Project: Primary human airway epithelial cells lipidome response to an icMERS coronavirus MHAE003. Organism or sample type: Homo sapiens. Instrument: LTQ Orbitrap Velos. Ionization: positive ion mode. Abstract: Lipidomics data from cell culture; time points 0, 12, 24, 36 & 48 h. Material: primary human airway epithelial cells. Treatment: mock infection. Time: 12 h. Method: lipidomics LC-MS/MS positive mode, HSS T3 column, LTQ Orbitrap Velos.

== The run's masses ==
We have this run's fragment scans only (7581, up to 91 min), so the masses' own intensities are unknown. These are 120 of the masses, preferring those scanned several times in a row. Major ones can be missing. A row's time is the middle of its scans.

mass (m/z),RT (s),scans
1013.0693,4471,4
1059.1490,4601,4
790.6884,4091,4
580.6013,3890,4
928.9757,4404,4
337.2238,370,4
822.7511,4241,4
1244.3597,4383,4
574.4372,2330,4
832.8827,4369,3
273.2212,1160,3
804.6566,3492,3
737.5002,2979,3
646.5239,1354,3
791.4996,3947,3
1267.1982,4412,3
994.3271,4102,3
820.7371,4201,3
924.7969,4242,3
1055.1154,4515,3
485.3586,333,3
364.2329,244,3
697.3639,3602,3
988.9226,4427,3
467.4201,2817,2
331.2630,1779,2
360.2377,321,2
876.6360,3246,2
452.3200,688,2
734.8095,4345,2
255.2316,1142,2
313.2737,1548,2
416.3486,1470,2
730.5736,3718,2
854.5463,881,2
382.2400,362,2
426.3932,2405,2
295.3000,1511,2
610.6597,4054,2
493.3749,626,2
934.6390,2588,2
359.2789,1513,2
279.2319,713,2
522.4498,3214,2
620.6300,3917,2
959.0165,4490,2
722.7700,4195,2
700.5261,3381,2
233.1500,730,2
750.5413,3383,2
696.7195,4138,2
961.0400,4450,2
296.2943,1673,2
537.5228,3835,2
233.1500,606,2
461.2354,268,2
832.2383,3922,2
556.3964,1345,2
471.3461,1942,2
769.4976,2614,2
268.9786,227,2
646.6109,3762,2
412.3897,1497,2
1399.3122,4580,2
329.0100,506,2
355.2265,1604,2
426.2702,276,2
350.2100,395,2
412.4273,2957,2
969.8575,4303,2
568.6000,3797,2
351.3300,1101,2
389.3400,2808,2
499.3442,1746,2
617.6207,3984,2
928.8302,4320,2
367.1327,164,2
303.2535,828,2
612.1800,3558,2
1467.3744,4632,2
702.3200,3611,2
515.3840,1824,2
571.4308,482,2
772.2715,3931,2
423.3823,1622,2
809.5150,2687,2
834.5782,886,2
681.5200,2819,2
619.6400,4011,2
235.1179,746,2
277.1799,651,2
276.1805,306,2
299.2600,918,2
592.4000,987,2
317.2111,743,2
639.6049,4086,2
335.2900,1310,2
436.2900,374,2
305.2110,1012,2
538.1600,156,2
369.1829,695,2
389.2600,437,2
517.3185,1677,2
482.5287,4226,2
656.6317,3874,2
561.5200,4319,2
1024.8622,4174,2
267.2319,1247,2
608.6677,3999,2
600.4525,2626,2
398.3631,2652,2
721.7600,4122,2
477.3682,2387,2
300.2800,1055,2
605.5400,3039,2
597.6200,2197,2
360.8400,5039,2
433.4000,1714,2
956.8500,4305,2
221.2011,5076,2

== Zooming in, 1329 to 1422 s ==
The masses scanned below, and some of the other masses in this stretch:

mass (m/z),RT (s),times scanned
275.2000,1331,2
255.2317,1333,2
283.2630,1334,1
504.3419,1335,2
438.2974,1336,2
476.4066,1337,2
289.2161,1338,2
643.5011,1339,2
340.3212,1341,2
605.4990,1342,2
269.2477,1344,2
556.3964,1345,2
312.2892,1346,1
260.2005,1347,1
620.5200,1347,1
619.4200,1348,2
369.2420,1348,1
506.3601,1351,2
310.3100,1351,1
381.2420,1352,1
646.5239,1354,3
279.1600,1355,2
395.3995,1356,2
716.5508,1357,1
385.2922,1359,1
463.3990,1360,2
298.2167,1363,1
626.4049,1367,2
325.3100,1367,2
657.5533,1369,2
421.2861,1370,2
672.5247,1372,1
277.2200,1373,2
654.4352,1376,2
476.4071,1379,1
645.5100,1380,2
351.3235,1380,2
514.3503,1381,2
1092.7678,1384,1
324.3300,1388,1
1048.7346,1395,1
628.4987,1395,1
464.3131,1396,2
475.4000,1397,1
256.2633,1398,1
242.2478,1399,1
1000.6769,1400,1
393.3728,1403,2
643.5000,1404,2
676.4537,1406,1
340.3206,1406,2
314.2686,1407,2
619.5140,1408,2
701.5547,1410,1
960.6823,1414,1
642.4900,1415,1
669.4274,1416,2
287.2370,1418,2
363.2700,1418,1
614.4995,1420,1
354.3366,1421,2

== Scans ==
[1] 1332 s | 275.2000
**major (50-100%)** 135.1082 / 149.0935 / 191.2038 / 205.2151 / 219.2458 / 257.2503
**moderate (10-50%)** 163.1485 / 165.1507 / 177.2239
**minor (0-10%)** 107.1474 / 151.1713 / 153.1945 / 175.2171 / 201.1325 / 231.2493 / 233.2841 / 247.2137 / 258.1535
Ion formula C18H27O2+; adduct and structure open. A better scan would help confirm this. Some main peaks are unassigned, so the spectrum may be mixed.

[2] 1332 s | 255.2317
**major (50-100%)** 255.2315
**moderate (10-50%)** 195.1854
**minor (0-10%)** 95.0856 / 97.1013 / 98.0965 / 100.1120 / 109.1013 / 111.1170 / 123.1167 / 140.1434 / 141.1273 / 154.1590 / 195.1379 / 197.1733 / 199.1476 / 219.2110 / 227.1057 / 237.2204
C16H31O2+; most likely C16H30O2 as [M+H]+. No structure assigned.

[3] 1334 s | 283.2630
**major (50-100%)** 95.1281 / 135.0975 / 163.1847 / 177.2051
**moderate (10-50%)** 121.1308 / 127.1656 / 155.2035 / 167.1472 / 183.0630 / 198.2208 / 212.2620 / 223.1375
Ion formula C18H35O2+; adduct and structure open. A better scan would help confirm this. Some main peaks are unassigned, so the spectrum may be mixed.

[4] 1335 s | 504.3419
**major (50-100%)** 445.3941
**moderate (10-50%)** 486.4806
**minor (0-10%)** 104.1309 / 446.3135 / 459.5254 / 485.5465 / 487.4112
Ion formula C24H52NNaO6P+; adduct and structure open. A better scan would help confirm this. Some main peaks are unassigned, so the spectrum may be mixed.

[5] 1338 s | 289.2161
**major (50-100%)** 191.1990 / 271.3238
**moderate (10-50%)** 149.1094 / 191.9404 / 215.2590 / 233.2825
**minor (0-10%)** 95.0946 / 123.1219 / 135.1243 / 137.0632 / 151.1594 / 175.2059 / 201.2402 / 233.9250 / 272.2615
Ion formula C19H29O2+; adduct and structure open. A better scan would help confirm this. Some main peaks are unassigned, so the spectrum may be mixed.

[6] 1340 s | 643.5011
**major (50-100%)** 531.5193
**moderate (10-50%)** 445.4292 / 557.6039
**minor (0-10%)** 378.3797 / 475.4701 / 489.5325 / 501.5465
Likely inorganic or metal-containing ion. A better scan would help confirm this.

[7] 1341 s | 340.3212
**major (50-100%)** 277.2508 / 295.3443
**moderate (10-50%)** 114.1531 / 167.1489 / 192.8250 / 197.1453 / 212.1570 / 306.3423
Ion formula probably C21H42NO2+. Some main peaks are unassigned, so the spectrum may be mixed.

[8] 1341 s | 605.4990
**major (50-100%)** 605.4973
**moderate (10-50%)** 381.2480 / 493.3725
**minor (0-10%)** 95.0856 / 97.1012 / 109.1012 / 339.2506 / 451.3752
Likely inorganic or metal-containing ion. A better scan would help confirm this.

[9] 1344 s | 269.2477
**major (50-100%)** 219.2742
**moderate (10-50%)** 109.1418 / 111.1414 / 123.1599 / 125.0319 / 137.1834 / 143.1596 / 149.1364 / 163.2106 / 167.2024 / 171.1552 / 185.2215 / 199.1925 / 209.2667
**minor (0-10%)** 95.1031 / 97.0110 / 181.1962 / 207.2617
Ion formula C17H33O2+; adduct and structure open. A better scan would help confirm this. Some main peaks are unassigned, so the spectrum may be mixed.

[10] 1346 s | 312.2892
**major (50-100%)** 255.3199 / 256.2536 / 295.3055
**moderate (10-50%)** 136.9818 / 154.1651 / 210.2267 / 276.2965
Ion formula C19H38NO2+; adduct and structure open. Some main peaks are unassigned, so the spectrum may be mixed.

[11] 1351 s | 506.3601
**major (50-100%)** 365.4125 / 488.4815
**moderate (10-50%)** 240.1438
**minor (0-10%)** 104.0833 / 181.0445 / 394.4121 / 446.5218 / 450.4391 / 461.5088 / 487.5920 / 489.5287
Ion formula probably C26H53NO6P+.

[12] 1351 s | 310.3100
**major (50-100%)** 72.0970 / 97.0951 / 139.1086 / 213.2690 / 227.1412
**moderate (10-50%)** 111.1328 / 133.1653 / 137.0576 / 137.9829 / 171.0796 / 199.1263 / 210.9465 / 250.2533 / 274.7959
Ion formula probably C20H40NO+. Some main peaks are unassigned, so the spectrum may be mixed.

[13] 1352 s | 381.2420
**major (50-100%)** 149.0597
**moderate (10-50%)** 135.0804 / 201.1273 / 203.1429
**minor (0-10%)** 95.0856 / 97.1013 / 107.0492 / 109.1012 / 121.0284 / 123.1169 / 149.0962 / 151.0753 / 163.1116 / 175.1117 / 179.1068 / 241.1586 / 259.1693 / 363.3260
Ion formula probably C25H33O3+.
Assigned peaks: 95.0856 C7H11+; 97.1013 C7H13+; 107.0492 C7H7O+; 109.1012 C8H13+; 121.0284 C7H5O2+; 123.1169 C9H15+; 135.0804 C9H11O+; 149.0597 C9H9O2+; 149.0962 C10H13O+; 151.0753 C9H11O2+; 163.1116 C11H15O+; 175.1117 C12H15O+; 179.1068 C11H15O2+; 201.1273 C14H17O+; 203.1429 C14H19O+; 241.1586 C17H21O+; 259.1693 C17H23O2+

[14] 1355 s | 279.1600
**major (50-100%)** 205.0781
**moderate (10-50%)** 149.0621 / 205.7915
Ion formula C16H23O4+; adduct and structure open. A better scan would help confirm this. Some main peaks are unassigned, so the spectrum may be mixed.

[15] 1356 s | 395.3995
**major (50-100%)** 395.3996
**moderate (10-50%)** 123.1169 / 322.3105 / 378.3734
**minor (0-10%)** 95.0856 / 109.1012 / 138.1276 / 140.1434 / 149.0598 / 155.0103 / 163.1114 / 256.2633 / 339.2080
[M+H]+ of C25H50N2O; a weak lead is N-(2,2,6,6-tetramethylpiperidin-4-yl)hexadecanamide, CCCCCCCCCCCCCCCC(=O)NC1CC(C)(C)NC(C)(C)C1 or something close to it. Class: Fatty Acyls.
Assigned peaks: 109.1012 C8H13+; 123.1169 C9H15+; 138.1276 C9H16N+; 140.1434 C9H18N+; 256.2633 C16H34NO+; 322.3105 C21H40NO+ (loss of C4H11N); 378.3734 C25H48NO+ (loss of NH3); 395.3996 C25H51N2O+ precursor

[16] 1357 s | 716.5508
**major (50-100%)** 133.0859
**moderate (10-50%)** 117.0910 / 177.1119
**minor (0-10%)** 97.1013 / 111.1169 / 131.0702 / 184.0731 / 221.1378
[M+NH4]+ of C36H74O12; a weak lead is CCCCCCCCCCCCCCOCCOCCOCCOCCOCCOCCOCCOCCOCCOCCOCCO or something close to it. Class: Organooxygen compounds.
Assigned peaks: 97.1013 C7H13+; 111.1169 C8H15+; 117.0910 C6H13O2+; 131.0702 C6H11O3+; 133.0859 C6H13O3+; 177.1119 C8H17O4+

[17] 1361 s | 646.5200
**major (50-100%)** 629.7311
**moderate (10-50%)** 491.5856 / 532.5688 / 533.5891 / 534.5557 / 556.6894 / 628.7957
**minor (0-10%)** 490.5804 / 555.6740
Likely inorganic or metal-containing ion. A better scan would help confirm this.

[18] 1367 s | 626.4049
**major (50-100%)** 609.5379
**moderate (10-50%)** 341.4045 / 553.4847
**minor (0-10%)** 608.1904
Ion formula C37H56NO7+; adduct and structure open. A better scan would help confirm this. Some main peaks are unassigned, so the spectrum may be mixed.

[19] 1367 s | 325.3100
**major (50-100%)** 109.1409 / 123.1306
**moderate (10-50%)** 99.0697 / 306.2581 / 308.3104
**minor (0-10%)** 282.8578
Ion formula C21H41O2+; adduct and structure open. A better scan would help confirm this. Some main peaks are unassigned, so the spectrum may be mixed.

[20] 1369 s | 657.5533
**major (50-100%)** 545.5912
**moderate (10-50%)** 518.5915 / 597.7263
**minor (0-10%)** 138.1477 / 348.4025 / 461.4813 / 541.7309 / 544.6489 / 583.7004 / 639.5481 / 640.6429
Likely inorganic or metal-containing ion. A better scan would help confirm this.

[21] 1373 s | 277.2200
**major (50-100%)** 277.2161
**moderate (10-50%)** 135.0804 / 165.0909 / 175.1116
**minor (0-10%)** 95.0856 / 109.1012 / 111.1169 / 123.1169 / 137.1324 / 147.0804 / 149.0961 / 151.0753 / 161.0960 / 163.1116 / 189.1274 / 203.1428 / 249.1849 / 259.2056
Not annotated.

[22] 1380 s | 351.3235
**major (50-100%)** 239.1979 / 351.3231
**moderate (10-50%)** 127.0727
C19H39N6+; most likely C19H38N6 as [M+H]+. No structure assigned.
Ranked candidates for C19H38N6 [M+H]+: CC(C)(C)CC(C)(C)Nc1nc(N)nc(NC(C)(C)CC(C)(C)C)n1 (in silico) (0.18); something else (0.82)
Assigned peaks: 239.1979 C11H23N6+; 351.3231 C19H39N6+ precursor

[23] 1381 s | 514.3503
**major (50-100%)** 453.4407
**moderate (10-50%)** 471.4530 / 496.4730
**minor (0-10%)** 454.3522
Ion formula probably C24H53NO8P+. A better scan would help confirm this. Some main peaks are unassigned, so the spectrum may be mixed.

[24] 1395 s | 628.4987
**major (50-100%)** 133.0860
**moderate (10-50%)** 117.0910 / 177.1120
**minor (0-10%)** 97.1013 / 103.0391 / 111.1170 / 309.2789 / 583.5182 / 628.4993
[M+NH4]+ of C32H66O10; a weak lead is CCCCCCCCCCCCCCOCCOCCOCCOCCOCCOCCOCCOCCOCCO or something close to it. Class: Organooxygen compounds.
Assigned peaks: 97.1013 C7H13+; 103.0391 C4H7O3+; 111.1170 C8H15+; 117.0910 C6H13O2+; 133.0860 C6H13O3+; 177.1120 C8H17O4+; 309.2789 C20H37O2+; 628.4993 C32H70NO10+ precursor

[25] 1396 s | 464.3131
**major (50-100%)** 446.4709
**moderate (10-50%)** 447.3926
Ion formula C23H47NO6P+; adduct and structure open. A better scan would help confirm this. Some main peaks are unassigned, so the spectrum may be mixed.

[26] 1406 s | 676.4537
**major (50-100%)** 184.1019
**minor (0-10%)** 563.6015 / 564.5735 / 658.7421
Ranked ion formulas (unconfirmed): C35H67NO9P+ 0.09.

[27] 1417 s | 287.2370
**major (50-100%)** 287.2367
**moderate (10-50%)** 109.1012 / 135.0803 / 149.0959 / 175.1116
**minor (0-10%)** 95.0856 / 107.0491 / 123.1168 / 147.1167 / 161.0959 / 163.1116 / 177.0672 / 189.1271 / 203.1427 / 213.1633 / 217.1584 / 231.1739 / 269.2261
C20H31O+; most likely C20H30O as [M+H]+. No structure assigned.
Assigned peaks: 95.0856 C7H11+; 107.0491 C7H7O+; 109.1012 C8H13+; 123.1168 C9H15+; 135.0803 C9H11O+; 147.1167 C11H15+; 149.0959 C10H13O+; 161.0959 C11H13O+; 163.1116 C11H15O+; 175.1116 C12H15O+; 189.1271 C13H17O+ (loss of C7H14); 203.1427 C14H19O+ (loss of C6H12); 213.1633 C16H21+ (loss of C4H10O); 217.1584 C15H21O+ (loss of C5H10); 231.1739 C16H23O+ (loss of C4H8); 269.2261 C20H29+ (loss of H2O); 287.2367 C20H31O+ precursor

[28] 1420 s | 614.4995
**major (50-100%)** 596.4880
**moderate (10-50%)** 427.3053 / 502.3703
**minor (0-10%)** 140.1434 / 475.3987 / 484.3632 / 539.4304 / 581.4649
Level 4: C35H67NO7 | [M+H]+.
Assigned peaks: 140.1434 C9H18N+; 427.3053 C24H43O6+; 484.3632 C27H50NO6+; 596.4880 C35H66NO6+ (loss of H2O)

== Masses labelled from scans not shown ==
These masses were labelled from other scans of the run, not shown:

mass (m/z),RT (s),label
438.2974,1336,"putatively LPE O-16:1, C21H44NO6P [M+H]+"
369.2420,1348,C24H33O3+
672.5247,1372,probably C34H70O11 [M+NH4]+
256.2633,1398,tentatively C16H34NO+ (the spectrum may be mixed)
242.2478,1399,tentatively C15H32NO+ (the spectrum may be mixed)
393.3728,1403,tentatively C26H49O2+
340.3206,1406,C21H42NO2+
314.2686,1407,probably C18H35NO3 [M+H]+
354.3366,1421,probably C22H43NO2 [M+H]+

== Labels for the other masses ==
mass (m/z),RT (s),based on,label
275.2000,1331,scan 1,probably C18H27O2+ (the spectrum may be mixed)
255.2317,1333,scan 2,probably C16H30O2 [M+H]+
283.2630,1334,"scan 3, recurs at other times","probably C18H35O2+ (the spectrum may be mixed) (perhaps background, or a peak's tail)"
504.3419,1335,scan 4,probably C24H52NNaO6P+ (the spectrum may be mixed)
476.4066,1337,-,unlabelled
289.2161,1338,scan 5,probably C19H29O2+ (the spectrum may be mixed)
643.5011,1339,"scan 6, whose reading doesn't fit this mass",unlabelled
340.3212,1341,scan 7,tentatively C21H42NO2+ (the spectrum may be mixed)
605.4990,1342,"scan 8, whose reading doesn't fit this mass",unlabelled
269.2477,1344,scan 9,probably C17H33O2+ (the spectrum may be mixed)
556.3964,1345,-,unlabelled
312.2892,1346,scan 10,probably C19H38NO2+ (the spectrum may be mixed)
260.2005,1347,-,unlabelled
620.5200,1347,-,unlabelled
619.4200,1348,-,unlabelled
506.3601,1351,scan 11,tentatively C26H53NO6P+
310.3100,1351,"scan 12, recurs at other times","tentatively C20H40NO+ (the spectrum may be mixed) (perhaps background, or a peak's tail)"
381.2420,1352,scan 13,tentatively C25H33O3+
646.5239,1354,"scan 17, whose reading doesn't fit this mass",unlabelled
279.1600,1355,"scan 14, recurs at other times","probably C16H23O4+ (the spectrum may be mixed) (perhaps background, or a peak's tail)"
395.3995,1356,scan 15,"tentatively N-(2,2,6,6-tetramethylpiperidin-4-yl)hexadecanamide or an isomer, C25H50N2O [M+H]+, usually a lab contaminant"
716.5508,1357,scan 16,"tentatively CCCCCCCCCCCCCCOCCOCCOCCOCCOCCOCCOCCOCCOCCOCCOCCO or an isomer, C36H74O12 [M+NH4]+, usually a lab contaminant"
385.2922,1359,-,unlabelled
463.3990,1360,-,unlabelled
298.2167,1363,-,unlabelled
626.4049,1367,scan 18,probably C37H56NO7+ (the spectrum may be mixed)
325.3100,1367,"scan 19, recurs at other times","probably C21H41O2+ (the spectrum may be mixed) (perhaps background, or a peak's tail)"
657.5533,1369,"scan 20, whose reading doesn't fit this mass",unlabelled
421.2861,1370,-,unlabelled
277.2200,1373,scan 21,unlabelled
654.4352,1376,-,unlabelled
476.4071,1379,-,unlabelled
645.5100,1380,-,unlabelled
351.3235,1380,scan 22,probably C19H38N6 [M+H]+
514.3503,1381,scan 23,tentatively C24H53NO8P+ (the spectrum may be mixed)
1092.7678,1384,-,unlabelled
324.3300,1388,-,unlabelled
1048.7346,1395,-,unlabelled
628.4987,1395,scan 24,"tentatively CCCCCCCCCCCCCCOCCOCCOCCOCCOCCOCCOCCOCCOCCO or an isomer, C32H66O10 [M+NH4]+, usually a lab contaminant"
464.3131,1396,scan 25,probably C23H47NO6P+ (the spectrum may be mixed)
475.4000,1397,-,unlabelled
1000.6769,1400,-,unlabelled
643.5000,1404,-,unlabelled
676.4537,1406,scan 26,unlabelled
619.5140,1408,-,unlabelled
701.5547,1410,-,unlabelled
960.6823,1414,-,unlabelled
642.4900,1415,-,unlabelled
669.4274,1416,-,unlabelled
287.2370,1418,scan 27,probably C20H30O [M+H]+
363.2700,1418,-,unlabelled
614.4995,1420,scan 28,probably C35H67NO7 [M+H]+